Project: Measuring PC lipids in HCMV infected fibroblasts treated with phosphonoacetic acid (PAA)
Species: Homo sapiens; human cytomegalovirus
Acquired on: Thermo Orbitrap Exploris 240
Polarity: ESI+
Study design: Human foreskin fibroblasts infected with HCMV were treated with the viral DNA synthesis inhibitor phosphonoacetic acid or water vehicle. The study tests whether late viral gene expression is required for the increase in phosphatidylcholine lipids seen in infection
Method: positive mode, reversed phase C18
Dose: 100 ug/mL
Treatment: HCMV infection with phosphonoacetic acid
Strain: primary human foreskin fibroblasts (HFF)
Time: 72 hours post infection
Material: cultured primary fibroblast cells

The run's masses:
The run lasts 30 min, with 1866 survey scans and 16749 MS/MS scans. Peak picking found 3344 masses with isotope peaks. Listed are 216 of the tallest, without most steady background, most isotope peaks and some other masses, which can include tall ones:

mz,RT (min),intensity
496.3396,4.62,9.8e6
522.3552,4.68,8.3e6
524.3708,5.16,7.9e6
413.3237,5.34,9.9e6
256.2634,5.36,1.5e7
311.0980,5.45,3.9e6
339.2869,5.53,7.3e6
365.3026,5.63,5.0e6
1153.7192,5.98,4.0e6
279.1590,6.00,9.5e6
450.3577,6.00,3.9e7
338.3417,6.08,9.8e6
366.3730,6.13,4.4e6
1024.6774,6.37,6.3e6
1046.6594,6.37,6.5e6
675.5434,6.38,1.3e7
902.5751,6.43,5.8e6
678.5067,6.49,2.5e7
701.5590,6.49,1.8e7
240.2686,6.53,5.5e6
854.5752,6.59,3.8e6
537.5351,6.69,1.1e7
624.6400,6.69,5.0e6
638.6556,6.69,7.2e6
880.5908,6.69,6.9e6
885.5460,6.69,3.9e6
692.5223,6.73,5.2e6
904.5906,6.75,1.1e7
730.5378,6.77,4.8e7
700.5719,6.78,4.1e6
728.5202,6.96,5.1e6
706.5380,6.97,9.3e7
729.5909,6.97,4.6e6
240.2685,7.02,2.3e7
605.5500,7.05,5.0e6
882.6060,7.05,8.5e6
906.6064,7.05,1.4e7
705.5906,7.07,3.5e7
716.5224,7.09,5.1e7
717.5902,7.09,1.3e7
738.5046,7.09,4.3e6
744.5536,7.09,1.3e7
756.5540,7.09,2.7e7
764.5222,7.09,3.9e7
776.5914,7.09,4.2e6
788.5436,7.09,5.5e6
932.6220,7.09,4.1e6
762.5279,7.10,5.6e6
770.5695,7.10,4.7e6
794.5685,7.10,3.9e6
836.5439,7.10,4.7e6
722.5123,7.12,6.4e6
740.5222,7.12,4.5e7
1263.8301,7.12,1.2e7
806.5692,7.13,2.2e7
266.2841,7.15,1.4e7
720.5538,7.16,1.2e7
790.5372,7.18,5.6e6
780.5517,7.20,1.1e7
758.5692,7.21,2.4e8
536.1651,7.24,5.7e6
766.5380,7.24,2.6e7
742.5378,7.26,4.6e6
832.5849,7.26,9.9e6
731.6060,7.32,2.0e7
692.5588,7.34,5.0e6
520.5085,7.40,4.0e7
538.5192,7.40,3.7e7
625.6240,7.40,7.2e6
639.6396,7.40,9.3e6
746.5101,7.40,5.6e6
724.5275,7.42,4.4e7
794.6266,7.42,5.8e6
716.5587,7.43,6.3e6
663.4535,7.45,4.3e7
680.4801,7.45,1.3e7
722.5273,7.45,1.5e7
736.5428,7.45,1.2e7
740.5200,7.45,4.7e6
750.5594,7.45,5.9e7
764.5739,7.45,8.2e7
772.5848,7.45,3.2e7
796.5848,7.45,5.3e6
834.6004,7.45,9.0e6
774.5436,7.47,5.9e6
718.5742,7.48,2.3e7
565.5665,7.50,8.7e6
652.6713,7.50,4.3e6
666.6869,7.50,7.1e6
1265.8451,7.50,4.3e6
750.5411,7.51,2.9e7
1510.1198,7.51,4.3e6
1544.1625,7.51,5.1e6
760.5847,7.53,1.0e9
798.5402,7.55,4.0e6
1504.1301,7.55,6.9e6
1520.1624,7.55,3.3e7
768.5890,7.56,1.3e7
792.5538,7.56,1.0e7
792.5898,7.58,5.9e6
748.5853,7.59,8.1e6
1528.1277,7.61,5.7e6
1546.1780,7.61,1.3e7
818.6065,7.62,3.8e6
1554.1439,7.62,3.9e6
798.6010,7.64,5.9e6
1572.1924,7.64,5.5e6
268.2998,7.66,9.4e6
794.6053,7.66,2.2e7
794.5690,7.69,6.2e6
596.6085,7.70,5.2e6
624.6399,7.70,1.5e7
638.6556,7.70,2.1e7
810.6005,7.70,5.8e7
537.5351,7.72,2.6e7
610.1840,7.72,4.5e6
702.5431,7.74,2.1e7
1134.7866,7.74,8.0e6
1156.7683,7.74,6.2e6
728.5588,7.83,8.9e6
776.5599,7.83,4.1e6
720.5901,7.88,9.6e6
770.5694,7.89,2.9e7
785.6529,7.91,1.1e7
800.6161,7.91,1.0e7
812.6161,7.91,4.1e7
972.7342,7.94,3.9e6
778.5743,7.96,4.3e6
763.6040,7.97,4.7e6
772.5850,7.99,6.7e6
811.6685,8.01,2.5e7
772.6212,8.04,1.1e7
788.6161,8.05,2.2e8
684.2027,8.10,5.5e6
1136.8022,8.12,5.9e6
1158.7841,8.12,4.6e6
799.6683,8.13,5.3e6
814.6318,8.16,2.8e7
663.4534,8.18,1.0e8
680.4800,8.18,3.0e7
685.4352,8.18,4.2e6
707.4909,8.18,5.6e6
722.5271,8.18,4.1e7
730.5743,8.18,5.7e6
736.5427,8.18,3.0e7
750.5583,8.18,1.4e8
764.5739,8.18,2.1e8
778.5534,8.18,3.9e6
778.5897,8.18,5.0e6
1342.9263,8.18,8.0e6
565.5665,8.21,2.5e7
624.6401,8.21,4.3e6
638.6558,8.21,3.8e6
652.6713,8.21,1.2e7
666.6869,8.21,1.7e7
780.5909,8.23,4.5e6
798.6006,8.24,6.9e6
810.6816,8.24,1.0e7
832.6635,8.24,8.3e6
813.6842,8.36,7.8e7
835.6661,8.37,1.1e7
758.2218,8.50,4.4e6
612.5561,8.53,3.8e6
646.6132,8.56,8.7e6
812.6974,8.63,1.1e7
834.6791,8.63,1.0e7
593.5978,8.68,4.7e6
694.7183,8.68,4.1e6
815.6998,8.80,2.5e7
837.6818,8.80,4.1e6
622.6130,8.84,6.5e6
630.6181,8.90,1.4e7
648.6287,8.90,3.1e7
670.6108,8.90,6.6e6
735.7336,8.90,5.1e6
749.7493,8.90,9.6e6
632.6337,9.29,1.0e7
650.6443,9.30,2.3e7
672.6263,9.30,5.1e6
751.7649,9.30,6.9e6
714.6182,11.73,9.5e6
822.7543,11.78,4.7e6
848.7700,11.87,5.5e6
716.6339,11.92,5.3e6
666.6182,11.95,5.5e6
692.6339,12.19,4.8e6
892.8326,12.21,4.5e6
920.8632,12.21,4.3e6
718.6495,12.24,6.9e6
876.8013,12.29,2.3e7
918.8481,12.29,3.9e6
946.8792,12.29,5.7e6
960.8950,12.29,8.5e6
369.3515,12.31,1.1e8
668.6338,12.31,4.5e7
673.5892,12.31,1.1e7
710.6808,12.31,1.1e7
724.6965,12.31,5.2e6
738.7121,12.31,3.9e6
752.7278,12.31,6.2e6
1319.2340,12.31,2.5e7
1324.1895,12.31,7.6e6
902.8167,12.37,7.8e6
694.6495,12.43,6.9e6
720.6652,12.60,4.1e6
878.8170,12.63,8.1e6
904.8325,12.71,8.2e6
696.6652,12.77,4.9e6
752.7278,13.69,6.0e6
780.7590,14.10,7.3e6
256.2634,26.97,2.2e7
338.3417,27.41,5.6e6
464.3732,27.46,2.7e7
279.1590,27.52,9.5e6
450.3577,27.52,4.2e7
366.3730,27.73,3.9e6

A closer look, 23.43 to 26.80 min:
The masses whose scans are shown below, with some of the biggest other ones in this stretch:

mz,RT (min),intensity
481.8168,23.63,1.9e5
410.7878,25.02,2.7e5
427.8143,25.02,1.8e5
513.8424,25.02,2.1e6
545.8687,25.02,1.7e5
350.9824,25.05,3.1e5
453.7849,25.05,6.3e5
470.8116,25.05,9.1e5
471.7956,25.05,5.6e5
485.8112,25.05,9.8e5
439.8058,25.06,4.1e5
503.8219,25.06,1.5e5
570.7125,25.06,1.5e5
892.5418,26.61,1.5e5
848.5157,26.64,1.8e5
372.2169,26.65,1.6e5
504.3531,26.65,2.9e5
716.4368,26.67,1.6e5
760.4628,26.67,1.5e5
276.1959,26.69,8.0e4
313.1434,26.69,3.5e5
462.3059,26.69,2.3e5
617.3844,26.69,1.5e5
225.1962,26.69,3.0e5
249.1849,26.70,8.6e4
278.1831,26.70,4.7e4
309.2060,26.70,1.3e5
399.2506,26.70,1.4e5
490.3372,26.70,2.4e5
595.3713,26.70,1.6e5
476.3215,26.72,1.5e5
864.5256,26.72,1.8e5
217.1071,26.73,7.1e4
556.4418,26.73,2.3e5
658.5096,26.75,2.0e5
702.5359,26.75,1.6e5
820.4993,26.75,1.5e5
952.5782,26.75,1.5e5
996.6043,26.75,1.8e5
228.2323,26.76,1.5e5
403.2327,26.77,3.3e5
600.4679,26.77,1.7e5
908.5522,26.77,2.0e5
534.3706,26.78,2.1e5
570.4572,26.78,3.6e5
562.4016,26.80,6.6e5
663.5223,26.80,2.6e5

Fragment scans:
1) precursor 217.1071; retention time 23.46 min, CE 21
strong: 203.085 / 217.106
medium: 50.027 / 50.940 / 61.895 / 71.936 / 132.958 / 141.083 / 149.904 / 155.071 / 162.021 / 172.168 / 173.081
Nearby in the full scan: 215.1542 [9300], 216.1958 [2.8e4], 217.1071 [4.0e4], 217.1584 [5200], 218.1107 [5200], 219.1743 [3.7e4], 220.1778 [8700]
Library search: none. No formula scored well.

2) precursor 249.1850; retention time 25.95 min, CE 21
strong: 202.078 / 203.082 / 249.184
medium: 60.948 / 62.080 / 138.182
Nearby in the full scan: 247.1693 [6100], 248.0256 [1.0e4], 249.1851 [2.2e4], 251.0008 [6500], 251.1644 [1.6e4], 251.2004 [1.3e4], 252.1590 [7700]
Tentative composition C16H25O2+. Much of the strong signal is not assigned to this ion.

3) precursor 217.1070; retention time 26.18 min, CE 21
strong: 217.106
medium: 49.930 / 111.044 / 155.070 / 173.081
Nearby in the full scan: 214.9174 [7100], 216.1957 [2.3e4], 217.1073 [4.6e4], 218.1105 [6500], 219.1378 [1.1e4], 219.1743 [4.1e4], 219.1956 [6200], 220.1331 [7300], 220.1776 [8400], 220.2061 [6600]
Tentative composition C10H17O5+. Confidence 0.62.
Peak assignments: 111.044 C6H7O2+ | 155.070 C8H11O3+ loss of C2H6O2 | 173.081 C8H13O4+ loss of C2H4O | 217.106 precursor
Structure candidates for C10H16O5 [M+H]+, most likely first: Lactone G (AA-DEG), O=C1CCCCC(=O)OCCOCCO1 (0.14) | CC1OC2OC(C)C3OC(C)OC3C2O1 (0.05) | CC1OC2OC3C(C)OC(C)OC3C2O1 (0.03) | something else (0.78)

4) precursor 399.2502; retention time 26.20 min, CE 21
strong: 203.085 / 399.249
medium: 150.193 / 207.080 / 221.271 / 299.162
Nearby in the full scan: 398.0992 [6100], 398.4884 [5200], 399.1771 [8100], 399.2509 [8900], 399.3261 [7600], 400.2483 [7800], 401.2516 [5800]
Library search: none. Ranked ion formulas (unconfirmed): C18H40O7P+ 0.27. The spectrum may be mixed.

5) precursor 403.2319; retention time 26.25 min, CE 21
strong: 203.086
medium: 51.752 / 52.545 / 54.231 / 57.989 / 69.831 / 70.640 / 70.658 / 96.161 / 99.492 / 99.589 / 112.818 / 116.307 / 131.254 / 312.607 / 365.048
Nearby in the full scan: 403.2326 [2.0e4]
Tentative composition C20H35O8+. This scan alone may not settle the call. Much of the strong signal is not assigned to this ion.

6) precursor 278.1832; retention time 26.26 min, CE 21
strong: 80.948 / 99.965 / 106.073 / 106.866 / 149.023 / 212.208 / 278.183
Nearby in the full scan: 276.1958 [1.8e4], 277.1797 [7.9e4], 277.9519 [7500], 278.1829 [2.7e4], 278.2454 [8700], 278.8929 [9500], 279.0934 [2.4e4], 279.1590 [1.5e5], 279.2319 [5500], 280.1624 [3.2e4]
Tentative composition C17H25O3+. The selected precursor is its M+1 isotope peak.

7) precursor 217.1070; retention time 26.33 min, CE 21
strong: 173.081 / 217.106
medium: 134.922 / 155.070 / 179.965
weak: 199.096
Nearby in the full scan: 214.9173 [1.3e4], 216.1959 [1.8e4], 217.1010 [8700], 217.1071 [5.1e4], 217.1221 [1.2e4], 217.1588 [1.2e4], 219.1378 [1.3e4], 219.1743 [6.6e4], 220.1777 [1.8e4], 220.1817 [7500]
Tentative composition C10H17O5+. Confidence 0.74.
Peak assignments: 155.070 C8H11O3+ loss of C2H6O2 | 173.081 C8H13O4+ loss of C2H4O | 199.096 C10H15O4+ loss of H2O | 217.106 precursor
Structure candidates for C10H16O5 [M+H]+, most likely first: CC1OC2OC(C)C3OC(C)OC3C2O1 (0.17) | something else (0.83)

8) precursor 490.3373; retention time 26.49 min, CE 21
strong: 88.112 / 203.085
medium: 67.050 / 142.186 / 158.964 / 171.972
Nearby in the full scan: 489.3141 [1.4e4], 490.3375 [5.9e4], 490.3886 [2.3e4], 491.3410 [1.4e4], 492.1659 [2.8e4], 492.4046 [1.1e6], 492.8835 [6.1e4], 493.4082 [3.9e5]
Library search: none. Ranked ion formulas (unconfirmed): C25H48NO8+ 0.53.

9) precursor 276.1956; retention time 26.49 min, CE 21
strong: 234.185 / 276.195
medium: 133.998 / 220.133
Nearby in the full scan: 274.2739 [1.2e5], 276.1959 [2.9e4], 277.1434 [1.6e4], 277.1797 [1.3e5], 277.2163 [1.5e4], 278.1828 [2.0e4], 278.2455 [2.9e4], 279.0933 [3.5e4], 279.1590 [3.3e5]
Ion formula C17H26NO2+; adduct and structure open. Confidence 0.97.
Peak assignments: 220.133 C13H18NO2+ loss of C4H8 | 234.185 C15H24NO+ loss of C2H2O | 276.195 precursor

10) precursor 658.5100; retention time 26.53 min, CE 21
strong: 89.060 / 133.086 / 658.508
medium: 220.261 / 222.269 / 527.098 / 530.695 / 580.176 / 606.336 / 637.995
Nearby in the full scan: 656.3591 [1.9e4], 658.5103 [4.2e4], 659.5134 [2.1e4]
Tentative composition C33H72NO11+.

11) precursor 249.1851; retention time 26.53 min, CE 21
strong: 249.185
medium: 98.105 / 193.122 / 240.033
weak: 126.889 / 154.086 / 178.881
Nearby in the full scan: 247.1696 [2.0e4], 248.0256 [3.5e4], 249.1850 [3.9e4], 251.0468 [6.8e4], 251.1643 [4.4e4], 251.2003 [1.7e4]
Ion formula C16H25O2+; adduct and structure open. This scan alone may not settle the call.

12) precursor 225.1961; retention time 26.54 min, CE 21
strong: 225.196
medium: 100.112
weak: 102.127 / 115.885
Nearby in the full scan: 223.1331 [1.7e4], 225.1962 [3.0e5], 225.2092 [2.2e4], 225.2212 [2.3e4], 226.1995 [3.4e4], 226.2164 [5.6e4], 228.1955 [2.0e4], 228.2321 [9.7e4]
C13H25N2O+; most likely C13H24N2O as [M+H]+. No structure assigned. Confidence 0.78.
Peak assignments: 100.112 C6H14N+ | 102.127 C6H16N+ | 225.196 precursor
Structure candidates for C13H24N2O [M+H]+, most likely first: Dicyclohexylurea, O=C(NC1CCCCC1)NC1CCCCC1 (0.36) | something else (0.64)

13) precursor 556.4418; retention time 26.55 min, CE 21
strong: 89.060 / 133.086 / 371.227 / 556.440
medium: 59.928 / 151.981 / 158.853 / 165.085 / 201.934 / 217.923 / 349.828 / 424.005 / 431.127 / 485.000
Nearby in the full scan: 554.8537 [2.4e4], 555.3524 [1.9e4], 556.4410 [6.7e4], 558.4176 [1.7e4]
Tentative composition C28H62NO9+.

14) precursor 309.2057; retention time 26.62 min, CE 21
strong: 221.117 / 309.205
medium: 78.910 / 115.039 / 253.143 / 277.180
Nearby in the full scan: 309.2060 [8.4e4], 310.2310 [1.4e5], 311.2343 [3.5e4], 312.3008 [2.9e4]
Tentative composition C18H29O4+. Confidence 0.79.
Peak assignments: 115.039 C5H7O3+ | 221.117 C13H17O3+ loss of C5H12O | 253.143 C14H21O4+ loss of C4H8 | 277.180 C17H25O3+ loss of CH4O | 309.205 precursor

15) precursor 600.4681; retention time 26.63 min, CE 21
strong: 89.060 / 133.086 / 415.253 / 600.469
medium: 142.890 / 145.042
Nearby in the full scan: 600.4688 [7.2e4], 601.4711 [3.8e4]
Tentatively Polidocanol, CCCCCCCCCCCCOCCOCCOCCOCCOCCOCCOCCOCCOCCO or a related isomer (C30H62O10, [M+NH4]+). Confidence 0.60.
Peak assignments: 89.060 C4H9O2+ | 133.086 C6H13O3+ | 415.253 C18H39O10+ | 600.469 precursor

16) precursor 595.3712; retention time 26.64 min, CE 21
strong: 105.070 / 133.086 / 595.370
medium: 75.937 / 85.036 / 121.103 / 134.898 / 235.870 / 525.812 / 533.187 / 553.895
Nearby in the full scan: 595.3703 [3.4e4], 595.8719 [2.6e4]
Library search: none. No formula scored well.

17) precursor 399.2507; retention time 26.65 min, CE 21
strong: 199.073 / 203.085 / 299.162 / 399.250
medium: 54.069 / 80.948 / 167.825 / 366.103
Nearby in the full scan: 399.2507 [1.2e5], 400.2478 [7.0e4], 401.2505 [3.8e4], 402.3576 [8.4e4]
Tentative composition C18H40O7P+.

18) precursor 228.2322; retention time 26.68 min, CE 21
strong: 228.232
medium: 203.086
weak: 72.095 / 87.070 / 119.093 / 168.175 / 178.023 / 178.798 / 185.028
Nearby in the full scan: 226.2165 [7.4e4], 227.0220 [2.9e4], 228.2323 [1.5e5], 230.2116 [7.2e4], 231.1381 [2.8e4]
Ion formula C14H30NO+; adduct and structure open. This scan alone may not settle the call.

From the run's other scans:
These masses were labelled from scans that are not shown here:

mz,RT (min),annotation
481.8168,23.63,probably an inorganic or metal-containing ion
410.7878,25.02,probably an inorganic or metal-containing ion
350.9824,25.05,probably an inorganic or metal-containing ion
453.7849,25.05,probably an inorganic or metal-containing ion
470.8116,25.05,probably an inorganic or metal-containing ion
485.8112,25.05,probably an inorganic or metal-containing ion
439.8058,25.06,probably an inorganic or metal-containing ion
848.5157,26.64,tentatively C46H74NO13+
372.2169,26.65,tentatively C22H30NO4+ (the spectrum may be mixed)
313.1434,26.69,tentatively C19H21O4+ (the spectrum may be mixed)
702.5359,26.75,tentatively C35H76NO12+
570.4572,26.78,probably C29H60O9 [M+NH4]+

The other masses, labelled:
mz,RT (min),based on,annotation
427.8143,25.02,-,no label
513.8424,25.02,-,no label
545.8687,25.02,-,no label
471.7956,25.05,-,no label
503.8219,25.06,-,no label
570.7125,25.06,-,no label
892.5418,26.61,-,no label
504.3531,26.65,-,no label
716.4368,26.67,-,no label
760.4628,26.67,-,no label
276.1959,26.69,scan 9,C17H26NO2+
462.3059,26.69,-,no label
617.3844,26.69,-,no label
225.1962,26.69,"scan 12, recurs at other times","probably C13H24N2O [M+H]+ (perhaps background, or a peak's tail)"
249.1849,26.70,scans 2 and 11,tentatively C16H25O2+ (the spectrum may be mixed)
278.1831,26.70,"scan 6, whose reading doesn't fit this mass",no label
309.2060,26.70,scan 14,tentatively C18H29O4+
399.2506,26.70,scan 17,tentatively C18H40O7P+
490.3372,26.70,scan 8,no label
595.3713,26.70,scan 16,no label
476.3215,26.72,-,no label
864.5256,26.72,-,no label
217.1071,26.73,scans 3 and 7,tentatively C10H17O5+
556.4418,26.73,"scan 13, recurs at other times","tentatively C28H62NO9+ (perhaps background, or a peak's tail)"
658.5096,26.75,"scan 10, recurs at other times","tentatively C33H72NO11+ (perhaps background, or a peak's tail)"
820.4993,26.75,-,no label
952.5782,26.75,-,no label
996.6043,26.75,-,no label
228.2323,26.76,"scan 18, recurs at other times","probably C14H30NO+ (perhaps background, or a peak's tail)"
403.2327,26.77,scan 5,tentatively C20H35O8+ (the spectrum may be mixed)
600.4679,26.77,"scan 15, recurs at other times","tentatively Polidocanol or an isomer, C30H62O10 [M+NH4]+, usually a lab contaminant (perhaps background, or a peak's tail)"
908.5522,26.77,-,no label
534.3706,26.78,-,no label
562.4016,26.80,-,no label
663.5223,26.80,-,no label